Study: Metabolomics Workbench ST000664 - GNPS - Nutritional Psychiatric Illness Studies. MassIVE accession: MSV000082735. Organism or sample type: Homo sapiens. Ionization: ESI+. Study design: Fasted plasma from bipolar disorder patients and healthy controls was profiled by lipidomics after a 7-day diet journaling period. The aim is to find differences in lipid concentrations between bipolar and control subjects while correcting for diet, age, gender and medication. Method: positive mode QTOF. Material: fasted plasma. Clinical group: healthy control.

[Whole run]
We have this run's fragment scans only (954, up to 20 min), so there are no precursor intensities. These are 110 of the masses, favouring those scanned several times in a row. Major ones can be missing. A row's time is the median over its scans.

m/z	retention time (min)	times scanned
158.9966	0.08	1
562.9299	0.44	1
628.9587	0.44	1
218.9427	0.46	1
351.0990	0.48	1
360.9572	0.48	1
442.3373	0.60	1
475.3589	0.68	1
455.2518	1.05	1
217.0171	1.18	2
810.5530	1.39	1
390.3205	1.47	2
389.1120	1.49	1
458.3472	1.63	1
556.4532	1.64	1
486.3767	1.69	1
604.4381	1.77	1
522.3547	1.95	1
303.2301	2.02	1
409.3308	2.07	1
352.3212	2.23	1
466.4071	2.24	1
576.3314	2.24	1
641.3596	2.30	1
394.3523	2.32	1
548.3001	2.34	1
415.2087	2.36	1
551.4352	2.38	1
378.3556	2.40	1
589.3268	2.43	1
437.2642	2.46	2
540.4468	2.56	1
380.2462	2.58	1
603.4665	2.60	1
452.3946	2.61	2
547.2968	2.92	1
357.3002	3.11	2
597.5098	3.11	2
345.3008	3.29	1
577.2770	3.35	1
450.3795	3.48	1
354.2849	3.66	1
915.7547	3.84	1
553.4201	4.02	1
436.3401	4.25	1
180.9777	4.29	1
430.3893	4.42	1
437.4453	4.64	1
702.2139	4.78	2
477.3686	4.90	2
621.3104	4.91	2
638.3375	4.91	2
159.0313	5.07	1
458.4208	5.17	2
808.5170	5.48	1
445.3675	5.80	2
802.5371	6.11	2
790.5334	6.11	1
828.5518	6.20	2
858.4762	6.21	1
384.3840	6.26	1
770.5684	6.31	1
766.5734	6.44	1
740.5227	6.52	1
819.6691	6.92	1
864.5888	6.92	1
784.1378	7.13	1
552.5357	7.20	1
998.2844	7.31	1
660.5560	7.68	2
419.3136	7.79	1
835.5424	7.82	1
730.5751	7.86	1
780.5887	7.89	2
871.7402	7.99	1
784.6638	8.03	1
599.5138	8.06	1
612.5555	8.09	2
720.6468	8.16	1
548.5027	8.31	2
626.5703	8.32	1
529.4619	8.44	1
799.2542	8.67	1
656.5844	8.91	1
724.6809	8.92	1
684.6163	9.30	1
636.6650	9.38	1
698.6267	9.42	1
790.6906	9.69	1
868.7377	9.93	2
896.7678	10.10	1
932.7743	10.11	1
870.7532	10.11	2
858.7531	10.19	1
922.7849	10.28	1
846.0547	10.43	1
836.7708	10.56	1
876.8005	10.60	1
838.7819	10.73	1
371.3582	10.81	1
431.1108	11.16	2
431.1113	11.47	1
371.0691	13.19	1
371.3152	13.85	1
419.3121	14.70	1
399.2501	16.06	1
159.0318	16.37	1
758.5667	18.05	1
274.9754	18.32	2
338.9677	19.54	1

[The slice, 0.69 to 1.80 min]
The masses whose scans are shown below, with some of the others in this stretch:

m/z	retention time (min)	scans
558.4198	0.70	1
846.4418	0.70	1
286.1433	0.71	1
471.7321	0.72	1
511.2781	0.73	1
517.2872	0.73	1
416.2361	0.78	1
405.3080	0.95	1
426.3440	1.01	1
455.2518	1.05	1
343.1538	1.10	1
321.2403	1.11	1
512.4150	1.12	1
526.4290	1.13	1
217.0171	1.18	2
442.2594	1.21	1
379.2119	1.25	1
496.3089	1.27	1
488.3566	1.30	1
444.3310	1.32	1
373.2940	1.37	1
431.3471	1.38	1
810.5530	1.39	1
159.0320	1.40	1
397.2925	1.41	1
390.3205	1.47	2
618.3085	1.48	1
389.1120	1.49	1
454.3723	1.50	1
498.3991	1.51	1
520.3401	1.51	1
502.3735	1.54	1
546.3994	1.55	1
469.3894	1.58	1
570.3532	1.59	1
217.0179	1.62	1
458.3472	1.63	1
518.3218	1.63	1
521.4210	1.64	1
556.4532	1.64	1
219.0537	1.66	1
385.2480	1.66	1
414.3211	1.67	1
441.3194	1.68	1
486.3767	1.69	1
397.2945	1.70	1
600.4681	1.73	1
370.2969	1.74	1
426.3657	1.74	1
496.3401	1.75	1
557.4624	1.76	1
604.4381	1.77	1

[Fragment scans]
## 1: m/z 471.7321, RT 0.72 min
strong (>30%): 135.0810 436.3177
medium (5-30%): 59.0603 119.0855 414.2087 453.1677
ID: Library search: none. No formula scored well. Small ions: 119.0855 C9H11+, 59.0603 C2H7N2+.

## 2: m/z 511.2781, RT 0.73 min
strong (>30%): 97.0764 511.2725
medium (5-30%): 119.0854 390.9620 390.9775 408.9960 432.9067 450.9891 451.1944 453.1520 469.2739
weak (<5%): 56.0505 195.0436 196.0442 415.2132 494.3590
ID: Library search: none. No formula scored well. Small ions: 119.0854 C9H11+, 97.0764 C5H9N2+.

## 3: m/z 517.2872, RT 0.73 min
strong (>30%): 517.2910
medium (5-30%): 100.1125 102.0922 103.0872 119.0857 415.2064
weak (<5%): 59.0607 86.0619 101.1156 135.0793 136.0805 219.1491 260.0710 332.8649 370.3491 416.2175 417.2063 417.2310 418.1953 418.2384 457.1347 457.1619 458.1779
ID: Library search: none. No formula scored well. Small ions: 119.0857 C9H11+, 103.0872 C4H11N2O+, 102.0922 C5H12NO+, 100.1125 C6H14N+, 59.0607 C2H7N2+.

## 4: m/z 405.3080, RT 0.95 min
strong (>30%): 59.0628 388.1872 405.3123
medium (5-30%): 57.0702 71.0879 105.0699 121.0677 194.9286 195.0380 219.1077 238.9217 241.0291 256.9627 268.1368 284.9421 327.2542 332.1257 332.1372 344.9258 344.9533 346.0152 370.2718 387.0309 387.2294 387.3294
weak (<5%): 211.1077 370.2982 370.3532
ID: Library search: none. No formula scored well. Mass differences fit H2O + NH3 to 370.2718. Small ions: 105.0699 C8H9+, 57.0702 C4H9+.

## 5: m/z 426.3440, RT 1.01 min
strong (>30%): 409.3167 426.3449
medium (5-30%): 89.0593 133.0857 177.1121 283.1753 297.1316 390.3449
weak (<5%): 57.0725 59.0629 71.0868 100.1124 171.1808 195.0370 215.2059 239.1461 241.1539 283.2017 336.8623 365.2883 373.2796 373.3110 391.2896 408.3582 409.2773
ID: Peaks explained: 409.3167 C21H45O7+, 283.1753 C12H27O7+. Tentatively CCCCCCCCCOCCOCCOCCOCCOCCOCCO (C21H44O7, [M+NH4]+). (p = 0.51). Likely class: Organooxygen compounds.
Chance of each structure for C21H44O7 [M+NH4]+: CCCCCCCCCOCCOCCOCCOCCOCCOCCO: 51%; none of these: 49%

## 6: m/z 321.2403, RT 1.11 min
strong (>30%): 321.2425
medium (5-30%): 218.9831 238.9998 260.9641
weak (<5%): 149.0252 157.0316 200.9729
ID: Best ion formula, uncertain: C18H34NaO3+. This ion alone may not settle the call.

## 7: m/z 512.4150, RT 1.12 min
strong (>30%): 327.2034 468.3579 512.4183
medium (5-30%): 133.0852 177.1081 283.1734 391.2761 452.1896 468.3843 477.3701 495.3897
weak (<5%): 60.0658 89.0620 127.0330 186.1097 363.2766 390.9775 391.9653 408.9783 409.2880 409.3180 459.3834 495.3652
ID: Peaks explained: 495.3897 C26H55O8+, 327.2034 C14H31O8+, 133.0852 C6H13O3+. [M+NH4]+ of C26H54O8; a weak lead is Dodecylheptaglycol, CCCCCCCCCCCCOCCOCCOCCOCCOCCOCCOCCO or something close to it.

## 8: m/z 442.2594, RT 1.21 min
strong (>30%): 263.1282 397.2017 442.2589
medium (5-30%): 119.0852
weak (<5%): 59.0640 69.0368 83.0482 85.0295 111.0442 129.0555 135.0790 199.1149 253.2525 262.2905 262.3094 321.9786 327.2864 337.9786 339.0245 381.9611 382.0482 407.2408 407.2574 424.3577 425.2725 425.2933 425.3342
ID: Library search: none. Candidate ion formulas, none certain: C26H36NO5+, score 0.53. If C26H36NO5+: assigned product ions: 397.2017 C24H29O5+, 263.1282 C15H19O4+, 129.0555 C6H9O3+, 119.0852 C9H11+. Mass differences fit C2H7N to 397.2017.

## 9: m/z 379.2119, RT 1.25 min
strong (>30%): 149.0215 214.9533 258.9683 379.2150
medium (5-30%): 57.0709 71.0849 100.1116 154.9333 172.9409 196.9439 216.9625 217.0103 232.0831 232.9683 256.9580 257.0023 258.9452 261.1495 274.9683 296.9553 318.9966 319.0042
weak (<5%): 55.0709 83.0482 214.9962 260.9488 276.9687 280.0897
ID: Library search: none. No formula scored well. Small ions: 100.1116 C6H14N+, 71.0849 C5H11+, 57.0709 C4H9+.

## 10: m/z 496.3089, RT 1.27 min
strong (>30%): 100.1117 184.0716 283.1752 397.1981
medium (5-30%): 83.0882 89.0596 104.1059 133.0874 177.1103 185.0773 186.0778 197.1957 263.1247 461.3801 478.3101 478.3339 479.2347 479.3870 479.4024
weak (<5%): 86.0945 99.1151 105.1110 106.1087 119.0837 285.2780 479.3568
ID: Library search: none. No formula scored well. Small ions: 100.1117 C6H14N+, 89.0596 C4H9O2+.

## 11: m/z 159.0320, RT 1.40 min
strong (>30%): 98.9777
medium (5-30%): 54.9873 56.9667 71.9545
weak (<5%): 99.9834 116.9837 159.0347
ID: Reads as inorganic or metal-containing ion. (p = 0.80)

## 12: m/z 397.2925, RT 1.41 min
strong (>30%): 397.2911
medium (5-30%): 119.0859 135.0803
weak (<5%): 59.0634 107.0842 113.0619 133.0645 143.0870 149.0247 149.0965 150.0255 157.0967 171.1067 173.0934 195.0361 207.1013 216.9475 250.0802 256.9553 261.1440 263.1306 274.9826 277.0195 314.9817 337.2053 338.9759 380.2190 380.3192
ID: Composition C21H42NaO5+; not identified further. This ion alone may not settle the call.

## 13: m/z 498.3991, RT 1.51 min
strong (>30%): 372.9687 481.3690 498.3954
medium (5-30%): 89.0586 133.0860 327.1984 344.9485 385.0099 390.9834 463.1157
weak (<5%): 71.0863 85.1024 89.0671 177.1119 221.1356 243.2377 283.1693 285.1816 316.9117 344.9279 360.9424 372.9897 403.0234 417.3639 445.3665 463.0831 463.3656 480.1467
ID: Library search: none. No formula scored well. Mass differences fit H2O + NH3 to 463.3656. Small ions: 85.1024 C6H13+.

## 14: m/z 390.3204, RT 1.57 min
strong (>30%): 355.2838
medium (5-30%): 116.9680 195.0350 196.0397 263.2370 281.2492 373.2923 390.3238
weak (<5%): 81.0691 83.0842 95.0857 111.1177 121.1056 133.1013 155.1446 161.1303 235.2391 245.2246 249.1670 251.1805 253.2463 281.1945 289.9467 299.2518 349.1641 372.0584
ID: Assigned ions: 355.2838 C21H39O4+, 281.2492 C18H33O2+, 263.2370 C18H31O+. Likely formula C21H40O5 ([M+NH4]+, ion C21H44NO5+). (p = 0.97)

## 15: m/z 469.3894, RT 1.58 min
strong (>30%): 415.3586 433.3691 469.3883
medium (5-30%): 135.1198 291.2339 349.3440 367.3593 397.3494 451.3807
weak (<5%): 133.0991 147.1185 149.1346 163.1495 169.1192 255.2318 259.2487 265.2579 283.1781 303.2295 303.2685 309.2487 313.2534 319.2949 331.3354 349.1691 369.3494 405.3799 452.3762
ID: Assigned product ions: 433.3691 C28H49O3+, 415.3586 C28H47O2+. Likely formula C28H52O5 ([M+H]+, ion C28H53O5+). (p = 0.85)

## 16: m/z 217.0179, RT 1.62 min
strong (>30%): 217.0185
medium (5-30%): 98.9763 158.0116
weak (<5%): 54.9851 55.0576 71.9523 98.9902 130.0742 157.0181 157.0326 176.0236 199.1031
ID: Reads as iron adduct ion (FeC10H11NO+). (p = 0.55)

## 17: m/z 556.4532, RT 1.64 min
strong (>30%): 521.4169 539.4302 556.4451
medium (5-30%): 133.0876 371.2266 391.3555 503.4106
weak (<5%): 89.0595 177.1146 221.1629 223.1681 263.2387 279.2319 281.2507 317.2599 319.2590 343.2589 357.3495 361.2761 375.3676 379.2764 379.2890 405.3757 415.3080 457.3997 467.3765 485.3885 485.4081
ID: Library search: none. No formula scored well. Mass differences fit NH3 to 539.4302, H2O + NH3 to 521.4169.

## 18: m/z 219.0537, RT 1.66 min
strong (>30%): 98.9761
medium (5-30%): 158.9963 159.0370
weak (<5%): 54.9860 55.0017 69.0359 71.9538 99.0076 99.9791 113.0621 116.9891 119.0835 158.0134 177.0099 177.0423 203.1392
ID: Reads as metal adduct ion. (p = 0.60)

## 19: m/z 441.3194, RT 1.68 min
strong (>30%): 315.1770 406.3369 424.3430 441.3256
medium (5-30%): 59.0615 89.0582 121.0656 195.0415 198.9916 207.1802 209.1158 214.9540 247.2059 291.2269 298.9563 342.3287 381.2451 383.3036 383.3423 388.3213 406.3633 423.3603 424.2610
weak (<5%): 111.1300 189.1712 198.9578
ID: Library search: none. No formula scored well. Small ions: 121.0656 C8H9O+, 59.0615 C2H7N2+.

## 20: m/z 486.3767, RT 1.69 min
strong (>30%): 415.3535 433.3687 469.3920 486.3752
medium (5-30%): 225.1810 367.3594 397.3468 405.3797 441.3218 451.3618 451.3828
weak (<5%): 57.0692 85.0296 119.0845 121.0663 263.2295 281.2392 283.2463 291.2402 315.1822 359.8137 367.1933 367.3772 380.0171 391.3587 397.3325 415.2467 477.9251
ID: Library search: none. No formula scored well. Mass differences fit C2H7N to 441.3218. Small ions: 57.0692 C4H9+.

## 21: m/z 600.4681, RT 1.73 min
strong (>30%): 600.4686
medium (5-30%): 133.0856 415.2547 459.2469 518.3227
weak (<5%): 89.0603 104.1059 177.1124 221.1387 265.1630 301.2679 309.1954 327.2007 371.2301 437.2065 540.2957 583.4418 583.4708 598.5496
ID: Peaks explained: 415.2547 C18H39O10+, 133.0856 C6H13O3+. [M+NH4]+ of C30H62O10; a weak lead is Polidocanol, CCCCCCCCCCCCOCCOCCOCCOCCOCCOCCOCCOCCOCCO or something close to it. (p = 0.66) Likely class: Organooxygen compounds.

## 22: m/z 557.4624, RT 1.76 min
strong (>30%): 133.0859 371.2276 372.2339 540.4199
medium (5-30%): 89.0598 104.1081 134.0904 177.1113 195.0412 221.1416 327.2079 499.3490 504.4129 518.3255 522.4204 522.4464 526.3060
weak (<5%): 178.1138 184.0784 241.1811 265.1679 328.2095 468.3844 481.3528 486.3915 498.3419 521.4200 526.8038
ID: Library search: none. No formula scored well. Small ions: 104.1081 C5H14NO+, 89.0598 C4H9O2+.

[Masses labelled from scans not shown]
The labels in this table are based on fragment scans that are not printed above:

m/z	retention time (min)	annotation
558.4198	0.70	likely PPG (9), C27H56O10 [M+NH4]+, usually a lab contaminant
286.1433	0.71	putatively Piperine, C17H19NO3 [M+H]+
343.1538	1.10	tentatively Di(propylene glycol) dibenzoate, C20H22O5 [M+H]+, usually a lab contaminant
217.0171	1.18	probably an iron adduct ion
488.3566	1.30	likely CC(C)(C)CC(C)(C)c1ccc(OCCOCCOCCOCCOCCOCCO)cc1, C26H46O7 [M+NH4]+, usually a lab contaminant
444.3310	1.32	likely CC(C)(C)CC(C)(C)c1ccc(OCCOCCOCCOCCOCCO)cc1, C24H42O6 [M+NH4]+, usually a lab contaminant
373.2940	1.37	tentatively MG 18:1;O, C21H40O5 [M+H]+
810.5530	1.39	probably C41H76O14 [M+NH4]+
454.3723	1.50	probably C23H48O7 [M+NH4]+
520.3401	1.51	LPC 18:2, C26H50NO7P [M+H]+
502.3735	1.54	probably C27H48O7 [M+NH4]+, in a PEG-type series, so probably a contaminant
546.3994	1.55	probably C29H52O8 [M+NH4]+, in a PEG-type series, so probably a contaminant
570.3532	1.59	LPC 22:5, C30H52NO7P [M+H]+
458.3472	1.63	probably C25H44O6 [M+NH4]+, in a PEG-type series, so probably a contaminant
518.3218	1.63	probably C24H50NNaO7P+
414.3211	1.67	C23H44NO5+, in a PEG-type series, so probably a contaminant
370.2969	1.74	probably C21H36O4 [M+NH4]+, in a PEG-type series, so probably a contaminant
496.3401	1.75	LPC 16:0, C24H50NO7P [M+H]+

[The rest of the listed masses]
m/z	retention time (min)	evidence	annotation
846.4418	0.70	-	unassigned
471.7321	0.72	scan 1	unassigned
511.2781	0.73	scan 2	unassigned
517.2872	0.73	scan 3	unassigned
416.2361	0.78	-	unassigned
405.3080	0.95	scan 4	unassigned
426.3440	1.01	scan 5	tentatively CCCCCCCCCOCCOCCOCCOCCOCCOCCO, C21H44O7 [M+NH4]+, usually a lab contaminant
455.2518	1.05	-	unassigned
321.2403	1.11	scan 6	tentatively C18H34NaO3+
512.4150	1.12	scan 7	tentatively Dodecylheptaglycol or an isomer, C26H54O8 [M+NH4]+, usually a lab contaminant
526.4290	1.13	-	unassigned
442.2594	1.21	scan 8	unassigned
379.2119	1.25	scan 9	unassigned
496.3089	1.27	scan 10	unassigned
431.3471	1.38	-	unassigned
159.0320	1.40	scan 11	probably an inorganic or metal-containing ion
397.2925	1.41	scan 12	probably C21H42NaO5+
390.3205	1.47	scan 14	probably C21H40O5 [M+NH4]+
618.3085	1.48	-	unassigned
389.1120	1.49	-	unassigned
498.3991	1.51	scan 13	unassigned
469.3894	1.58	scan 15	probably C28H52O5 [M+H]+
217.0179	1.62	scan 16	probably an iron adduct ion
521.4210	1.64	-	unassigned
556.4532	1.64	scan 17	unassigned
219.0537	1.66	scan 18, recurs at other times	probably a metal adduct ion (perhaps background, or a peak's tail)
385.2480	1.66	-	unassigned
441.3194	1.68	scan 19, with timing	probably [M+H]+ of the molecule that gives 458.3472 (C25H44O6), in a PEG-type series, so probably a contaminant
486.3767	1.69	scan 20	unassigned
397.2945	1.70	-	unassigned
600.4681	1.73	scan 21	tentatively Polidocanol or an isomer, C30H62O10 [M+NH4]+, usually a lab contaminant
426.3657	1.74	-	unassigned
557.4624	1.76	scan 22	unassigned
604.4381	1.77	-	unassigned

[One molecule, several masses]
- At 1.63 min, 2 masses probably come from one molecule, C25H44O6, in a PEG-type series, so probably a contaminant: 458.3472 [M+NH4]+ and 441.3194 [M+H]+.